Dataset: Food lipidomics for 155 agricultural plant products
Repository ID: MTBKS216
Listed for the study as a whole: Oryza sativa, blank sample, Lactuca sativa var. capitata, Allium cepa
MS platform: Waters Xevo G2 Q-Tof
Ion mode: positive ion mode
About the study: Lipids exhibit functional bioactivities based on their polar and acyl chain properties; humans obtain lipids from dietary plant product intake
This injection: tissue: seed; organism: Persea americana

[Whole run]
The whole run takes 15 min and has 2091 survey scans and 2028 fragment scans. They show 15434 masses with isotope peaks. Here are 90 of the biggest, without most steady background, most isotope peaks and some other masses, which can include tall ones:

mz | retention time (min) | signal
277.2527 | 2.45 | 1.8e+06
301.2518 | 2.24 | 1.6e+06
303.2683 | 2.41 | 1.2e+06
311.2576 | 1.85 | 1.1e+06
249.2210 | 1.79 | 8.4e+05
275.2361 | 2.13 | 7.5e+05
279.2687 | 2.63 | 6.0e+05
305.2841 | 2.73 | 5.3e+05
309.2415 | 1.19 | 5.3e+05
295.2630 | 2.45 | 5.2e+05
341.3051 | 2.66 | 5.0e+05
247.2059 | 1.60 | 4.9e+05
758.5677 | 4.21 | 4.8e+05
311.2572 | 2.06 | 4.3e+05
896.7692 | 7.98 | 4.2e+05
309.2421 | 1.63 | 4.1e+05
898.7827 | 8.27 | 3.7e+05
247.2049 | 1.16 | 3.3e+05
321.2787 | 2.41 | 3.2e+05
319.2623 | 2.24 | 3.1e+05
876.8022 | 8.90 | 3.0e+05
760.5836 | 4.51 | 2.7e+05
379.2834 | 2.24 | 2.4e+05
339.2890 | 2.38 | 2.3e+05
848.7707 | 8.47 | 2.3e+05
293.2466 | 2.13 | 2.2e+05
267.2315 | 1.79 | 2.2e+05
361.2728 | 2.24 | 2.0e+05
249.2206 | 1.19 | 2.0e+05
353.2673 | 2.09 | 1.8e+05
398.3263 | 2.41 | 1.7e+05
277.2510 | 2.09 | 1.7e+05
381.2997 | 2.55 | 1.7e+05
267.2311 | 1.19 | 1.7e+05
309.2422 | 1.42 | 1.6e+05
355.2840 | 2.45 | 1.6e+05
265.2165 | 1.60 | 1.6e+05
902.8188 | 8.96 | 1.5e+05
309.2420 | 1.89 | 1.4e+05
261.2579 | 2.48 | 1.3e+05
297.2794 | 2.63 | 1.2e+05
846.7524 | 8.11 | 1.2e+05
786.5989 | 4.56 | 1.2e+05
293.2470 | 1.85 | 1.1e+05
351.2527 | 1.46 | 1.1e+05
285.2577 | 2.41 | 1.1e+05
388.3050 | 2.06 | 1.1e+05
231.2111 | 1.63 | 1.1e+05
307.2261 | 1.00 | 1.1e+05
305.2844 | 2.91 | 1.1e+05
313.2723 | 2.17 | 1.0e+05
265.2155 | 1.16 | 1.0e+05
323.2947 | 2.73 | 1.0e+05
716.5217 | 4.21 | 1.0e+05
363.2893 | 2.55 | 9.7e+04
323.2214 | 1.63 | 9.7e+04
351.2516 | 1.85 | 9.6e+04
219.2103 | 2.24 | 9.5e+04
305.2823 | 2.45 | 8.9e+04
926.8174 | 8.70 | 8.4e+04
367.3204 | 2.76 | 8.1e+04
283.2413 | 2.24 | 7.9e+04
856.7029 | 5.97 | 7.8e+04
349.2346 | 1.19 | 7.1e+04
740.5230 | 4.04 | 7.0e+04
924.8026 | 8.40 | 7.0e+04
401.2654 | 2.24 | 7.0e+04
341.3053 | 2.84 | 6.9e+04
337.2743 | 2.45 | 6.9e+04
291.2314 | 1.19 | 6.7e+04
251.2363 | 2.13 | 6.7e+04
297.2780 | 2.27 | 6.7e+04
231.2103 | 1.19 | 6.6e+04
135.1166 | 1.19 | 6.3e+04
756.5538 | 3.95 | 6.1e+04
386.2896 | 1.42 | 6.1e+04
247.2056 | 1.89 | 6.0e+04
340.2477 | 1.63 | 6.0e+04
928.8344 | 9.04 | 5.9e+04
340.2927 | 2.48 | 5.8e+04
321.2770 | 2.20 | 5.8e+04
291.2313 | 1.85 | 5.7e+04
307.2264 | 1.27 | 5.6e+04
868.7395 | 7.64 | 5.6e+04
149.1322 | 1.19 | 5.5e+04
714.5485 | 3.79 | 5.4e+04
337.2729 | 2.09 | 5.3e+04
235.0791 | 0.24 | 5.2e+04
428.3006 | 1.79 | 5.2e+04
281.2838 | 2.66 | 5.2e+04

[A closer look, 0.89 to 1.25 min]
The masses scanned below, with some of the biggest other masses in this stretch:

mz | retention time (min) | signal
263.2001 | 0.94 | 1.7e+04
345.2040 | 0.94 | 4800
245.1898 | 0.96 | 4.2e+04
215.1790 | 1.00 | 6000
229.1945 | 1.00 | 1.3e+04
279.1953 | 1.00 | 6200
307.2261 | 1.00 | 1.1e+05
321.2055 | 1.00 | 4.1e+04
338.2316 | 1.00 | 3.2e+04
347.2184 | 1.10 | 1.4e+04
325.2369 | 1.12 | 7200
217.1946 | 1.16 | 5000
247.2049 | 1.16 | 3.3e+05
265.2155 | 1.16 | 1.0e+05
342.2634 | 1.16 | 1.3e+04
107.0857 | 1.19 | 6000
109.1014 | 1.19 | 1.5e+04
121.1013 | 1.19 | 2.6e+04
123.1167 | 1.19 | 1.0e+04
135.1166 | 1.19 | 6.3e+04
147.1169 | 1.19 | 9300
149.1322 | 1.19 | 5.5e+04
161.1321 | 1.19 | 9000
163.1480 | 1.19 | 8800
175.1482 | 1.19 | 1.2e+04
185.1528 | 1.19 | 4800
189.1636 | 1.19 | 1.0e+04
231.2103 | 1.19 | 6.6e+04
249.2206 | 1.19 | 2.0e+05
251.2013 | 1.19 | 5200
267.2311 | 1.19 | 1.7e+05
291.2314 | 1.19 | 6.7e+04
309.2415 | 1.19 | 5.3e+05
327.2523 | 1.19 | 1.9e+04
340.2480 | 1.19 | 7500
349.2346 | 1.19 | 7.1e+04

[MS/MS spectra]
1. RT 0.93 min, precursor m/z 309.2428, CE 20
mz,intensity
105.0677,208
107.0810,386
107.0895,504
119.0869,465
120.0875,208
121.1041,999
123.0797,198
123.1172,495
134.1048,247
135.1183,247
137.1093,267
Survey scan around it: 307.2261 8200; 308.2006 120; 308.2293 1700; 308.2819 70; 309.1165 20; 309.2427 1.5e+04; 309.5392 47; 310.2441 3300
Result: Low-mass fragments fit 123.1172 C9H15+, 107.0810 C3H11N2O2+.

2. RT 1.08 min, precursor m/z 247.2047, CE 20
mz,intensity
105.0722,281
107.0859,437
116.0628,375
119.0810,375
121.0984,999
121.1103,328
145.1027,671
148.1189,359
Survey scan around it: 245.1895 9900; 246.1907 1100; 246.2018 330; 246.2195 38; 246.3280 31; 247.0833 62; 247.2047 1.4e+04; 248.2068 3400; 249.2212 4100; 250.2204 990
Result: Composition C17H27O+; not identified further. A better scan would help confirm this. Much of the strong signal is not assigned to this ion.

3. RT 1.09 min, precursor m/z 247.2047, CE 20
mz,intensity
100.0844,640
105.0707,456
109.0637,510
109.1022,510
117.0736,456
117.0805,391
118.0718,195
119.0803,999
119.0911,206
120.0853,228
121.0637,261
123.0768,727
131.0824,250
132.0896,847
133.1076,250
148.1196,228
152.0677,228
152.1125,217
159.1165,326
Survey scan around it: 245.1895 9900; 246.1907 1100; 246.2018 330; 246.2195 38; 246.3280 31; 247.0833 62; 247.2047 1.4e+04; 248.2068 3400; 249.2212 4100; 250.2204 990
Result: Composition C17H27O+; not identified further. A better scan would help confirm this. Much of the strong signal is not assigned to this ion.

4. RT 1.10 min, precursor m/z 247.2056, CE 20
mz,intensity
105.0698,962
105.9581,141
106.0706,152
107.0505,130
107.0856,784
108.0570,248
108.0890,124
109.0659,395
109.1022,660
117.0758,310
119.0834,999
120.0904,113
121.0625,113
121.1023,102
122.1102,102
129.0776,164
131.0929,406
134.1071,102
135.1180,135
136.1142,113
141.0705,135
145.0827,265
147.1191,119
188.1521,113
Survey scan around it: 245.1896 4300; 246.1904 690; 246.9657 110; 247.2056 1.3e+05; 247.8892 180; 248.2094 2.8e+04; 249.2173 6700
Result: Tentative composition C17H27O+.

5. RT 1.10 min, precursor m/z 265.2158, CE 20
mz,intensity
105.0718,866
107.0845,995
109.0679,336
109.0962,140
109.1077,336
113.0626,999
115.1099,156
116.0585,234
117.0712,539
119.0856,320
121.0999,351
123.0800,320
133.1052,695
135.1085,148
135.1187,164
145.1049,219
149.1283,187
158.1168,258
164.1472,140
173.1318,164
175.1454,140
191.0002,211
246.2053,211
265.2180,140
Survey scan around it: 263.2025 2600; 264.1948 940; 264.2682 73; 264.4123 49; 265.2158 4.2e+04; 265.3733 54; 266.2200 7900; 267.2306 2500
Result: Tentative composition C17H29O2+. Much of the strong signal is not assigned to this ion.

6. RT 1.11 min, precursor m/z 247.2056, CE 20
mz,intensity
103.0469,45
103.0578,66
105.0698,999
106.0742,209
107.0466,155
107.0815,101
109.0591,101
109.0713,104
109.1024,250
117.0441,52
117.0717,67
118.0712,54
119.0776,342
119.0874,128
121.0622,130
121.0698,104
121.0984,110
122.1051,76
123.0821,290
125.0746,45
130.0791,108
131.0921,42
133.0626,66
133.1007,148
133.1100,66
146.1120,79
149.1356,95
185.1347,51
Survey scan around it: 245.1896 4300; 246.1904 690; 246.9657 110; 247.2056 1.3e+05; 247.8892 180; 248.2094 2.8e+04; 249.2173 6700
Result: Tentative composition C17H27O+. Much of the strong signal is not assigned to this ion.

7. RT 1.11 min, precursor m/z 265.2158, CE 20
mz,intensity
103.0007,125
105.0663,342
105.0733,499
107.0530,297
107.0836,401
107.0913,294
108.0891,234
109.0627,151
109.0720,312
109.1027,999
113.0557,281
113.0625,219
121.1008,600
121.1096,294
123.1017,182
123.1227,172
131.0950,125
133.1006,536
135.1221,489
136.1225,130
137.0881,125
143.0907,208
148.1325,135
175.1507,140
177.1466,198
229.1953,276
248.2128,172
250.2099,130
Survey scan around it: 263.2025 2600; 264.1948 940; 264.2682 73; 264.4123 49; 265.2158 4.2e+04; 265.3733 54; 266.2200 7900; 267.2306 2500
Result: Tentative composition C17H29O2+. Much of the strong signal is not assigned to this ion.

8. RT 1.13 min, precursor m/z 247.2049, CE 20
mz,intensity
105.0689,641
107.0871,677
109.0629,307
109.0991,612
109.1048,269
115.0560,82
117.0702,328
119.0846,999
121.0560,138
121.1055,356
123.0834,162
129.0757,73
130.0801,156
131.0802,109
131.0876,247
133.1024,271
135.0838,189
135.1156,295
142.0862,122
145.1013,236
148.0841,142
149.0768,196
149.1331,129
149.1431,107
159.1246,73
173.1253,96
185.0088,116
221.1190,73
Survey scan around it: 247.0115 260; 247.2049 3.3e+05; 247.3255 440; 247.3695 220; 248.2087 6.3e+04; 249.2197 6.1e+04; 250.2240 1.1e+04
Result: Composition C17H27O+; not identified further. Much of the strong signal is not assigned to this ion.

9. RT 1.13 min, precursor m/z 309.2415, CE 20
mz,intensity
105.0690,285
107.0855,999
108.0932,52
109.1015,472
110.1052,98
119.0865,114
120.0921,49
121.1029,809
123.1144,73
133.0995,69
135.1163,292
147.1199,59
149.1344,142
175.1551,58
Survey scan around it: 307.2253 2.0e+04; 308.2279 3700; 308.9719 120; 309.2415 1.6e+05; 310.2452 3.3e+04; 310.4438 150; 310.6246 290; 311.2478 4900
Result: Tentative composition C19H33O3+. Another ion of the same compound would help confirm this.
Peak formulas, by exact mass:
  119.0865 C9H11+
  109.1015 C8H13+
  107.0855 C8H11+
  105.0690 C8H9+

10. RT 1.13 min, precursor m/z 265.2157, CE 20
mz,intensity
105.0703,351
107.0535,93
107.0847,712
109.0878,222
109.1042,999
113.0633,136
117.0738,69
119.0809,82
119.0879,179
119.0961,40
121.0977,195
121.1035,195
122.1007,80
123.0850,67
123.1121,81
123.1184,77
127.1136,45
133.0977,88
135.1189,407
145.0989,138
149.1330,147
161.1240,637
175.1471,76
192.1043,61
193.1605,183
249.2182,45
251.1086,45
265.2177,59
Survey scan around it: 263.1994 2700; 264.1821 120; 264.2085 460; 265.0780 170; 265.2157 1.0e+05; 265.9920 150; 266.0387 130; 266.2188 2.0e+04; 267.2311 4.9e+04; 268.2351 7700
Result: Tentative composition C17H29O2+. Much of the strong signal is not assigned to this ion.

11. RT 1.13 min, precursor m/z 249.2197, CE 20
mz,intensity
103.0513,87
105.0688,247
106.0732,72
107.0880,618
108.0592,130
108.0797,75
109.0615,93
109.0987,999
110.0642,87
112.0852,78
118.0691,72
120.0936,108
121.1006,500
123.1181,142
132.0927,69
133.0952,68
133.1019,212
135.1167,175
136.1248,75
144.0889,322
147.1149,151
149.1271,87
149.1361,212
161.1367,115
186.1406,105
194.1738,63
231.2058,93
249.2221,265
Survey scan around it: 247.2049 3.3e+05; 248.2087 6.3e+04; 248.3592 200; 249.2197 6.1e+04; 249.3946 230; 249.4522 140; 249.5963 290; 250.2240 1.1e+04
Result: Composition C17H29O+; not identified further. A better scan would help confirm this. Much of the strong signal is not assigned to this ion.

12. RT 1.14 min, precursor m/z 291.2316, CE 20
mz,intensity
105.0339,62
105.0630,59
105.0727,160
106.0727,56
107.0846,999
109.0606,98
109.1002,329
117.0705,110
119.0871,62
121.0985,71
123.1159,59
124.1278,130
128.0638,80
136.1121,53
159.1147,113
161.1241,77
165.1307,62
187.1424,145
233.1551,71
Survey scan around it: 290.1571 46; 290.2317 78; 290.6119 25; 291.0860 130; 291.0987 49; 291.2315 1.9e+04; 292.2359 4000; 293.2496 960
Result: Composition C19H31O2+; not identified further.
Peak formulas, by exact mass:
  233.1551 C15H21O2+ (C4H10 lost)
  123.1159 C9H15+
  117.0705 C9H9+
  109.1002 C8H13+
  107.0846 C8H11+
  105.0339 C7H5O+
Structure candidates, most likely first:
  androst-5-en-3beta,17beta-diol, CC12CCC(O)CC1=CCC1C2CCC2(C)C(O)CCC12 as [M+H]+, p=0.23
  4-Androstenediol, CC12CCC(O)C=C1CCC1C2CCC2(C)C(O)CCC12 as [M+H]+, p=0.13
  CC12CCC(C3(C)CCC4CCC43O)C(CO)C1CCC2O as [M+H-H2O]+, p=0.03
  something else, p=0.61

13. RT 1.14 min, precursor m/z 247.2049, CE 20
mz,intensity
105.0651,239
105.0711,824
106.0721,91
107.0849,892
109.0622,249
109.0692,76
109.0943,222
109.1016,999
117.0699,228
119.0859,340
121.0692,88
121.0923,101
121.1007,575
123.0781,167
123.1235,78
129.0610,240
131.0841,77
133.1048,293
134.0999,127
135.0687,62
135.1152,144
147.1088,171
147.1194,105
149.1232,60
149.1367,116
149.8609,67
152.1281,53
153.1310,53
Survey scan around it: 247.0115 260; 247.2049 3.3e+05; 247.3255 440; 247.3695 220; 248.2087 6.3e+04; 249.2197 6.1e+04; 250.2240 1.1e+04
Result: Composition C17H27O+; not identified further.
Peak formulas, by exact mass:
  119.0859 C9H11+
  117.0699 C9H9+
  109.1016 C8H13+
  107.0849 C8H11+
Structure candidates for C17H26O [M+H]+, most likely first:
  C=C1CCC2C(CC2(C)C)C(=C)CCC1C(C)=O, p=0.14
  C=C1CC=CC(C)(C)CC=C(C)CCC1C(C)=O, p=0.05
  something else, p=0.81

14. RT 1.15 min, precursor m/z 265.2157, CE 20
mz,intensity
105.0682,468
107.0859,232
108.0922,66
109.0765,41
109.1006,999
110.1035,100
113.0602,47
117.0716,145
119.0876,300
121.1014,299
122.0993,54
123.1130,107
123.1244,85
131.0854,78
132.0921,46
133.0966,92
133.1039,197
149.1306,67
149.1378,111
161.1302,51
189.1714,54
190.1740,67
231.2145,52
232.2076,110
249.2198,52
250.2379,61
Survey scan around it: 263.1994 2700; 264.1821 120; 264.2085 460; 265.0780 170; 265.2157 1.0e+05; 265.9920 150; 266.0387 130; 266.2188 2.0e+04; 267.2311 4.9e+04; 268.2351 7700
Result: Tentative composition C17H29O2+. Much of the strong signal is not assigned to this ion.

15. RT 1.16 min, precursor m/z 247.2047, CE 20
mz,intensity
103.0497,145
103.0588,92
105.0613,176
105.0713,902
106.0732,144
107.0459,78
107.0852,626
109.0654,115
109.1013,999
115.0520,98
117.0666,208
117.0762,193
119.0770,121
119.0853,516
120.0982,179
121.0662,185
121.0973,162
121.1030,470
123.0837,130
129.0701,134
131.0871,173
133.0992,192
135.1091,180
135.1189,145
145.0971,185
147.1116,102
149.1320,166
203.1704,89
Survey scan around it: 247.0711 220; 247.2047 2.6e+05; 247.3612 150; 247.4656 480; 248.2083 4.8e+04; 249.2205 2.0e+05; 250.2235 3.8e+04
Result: Composition C17H27O+; not identified further. A better scan would help confirm this.

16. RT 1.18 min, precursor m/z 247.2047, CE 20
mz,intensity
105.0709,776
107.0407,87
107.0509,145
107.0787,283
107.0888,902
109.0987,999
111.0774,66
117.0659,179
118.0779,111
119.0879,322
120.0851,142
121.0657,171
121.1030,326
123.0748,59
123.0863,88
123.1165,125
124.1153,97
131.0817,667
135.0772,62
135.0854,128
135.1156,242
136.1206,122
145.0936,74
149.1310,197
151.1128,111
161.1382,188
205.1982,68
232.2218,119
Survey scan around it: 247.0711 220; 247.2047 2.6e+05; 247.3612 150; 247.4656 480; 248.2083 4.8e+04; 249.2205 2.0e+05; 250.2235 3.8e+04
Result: Composition C17H27O+; not identified further. A better scan would help confirm this. Much of the strong signal is not assigned to this ion.

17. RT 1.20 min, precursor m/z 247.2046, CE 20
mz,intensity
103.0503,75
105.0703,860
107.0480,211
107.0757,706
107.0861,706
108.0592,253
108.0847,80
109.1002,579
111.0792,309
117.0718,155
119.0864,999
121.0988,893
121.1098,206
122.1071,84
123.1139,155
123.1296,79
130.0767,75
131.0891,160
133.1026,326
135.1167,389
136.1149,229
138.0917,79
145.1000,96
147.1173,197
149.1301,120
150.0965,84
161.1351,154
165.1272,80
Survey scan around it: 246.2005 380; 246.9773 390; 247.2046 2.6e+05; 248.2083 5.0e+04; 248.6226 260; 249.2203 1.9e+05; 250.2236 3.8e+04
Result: Tentative composition C17H27O+.

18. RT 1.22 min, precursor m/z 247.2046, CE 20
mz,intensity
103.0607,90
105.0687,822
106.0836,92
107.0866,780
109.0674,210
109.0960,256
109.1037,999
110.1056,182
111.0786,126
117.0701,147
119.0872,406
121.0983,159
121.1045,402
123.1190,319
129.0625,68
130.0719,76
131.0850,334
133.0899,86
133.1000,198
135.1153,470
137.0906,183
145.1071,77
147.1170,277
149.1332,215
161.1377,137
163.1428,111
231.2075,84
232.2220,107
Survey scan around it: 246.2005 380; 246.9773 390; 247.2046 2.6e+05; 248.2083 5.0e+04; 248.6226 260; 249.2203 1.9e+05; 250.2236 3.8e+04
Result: Tentative composition C17H27O+. A better scan would help confirm this. Much of the strong signal is not assigned to this ion.

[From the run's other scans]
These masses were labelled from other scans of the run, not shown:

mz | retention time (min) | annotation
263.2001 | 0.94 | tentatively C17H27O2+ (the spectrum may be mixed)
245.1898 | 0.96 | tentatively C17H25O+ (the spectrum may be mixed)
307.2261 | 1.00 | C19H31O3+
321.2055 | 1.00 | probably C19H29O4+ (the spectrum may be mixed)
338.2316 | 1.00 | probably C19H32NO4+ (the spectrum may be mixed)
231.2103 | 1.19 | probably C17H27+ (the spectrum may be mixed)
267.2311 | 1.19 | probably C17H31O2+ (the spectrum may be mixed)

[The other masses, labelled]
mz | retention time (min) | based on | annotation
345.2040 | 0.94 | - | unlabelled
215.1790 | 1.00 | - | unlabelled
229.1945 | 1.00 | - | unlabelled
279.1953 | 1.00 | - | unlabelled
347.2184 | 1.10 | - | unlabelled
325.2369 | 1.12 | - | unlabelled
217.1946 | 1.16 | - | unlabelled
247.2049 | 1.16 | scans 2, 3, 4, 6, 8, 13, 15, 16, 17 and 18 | probably C17H27O+ (the spectrum may be mixed)
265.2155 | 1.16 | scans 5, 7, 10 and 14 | tentatively C17H29O2+ (the spectrum may be mixed)
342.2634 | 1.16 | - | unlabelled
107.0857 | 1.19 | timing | probably an in-source fragment of the molecule that gives 265.2155 (tentatively C17H29O2+)
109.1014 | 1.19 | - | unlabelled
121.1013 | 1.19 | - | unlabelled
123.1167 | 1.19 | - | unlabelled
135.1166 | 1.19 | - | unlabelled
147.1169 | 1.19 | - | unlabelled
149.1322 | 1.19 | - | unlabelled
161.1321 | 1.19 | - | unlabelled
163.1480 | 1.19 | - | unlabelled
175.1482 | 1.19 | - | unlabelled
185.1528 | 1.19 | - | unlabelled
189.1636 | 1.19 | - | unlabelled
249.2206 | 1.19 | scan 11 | probably C17H29O+ (the spectrum may be mixed)
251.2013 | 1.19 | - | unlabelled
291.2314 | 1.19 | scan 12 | C19H31O2+
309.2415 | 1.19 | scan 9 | tentatively C19H33O3+
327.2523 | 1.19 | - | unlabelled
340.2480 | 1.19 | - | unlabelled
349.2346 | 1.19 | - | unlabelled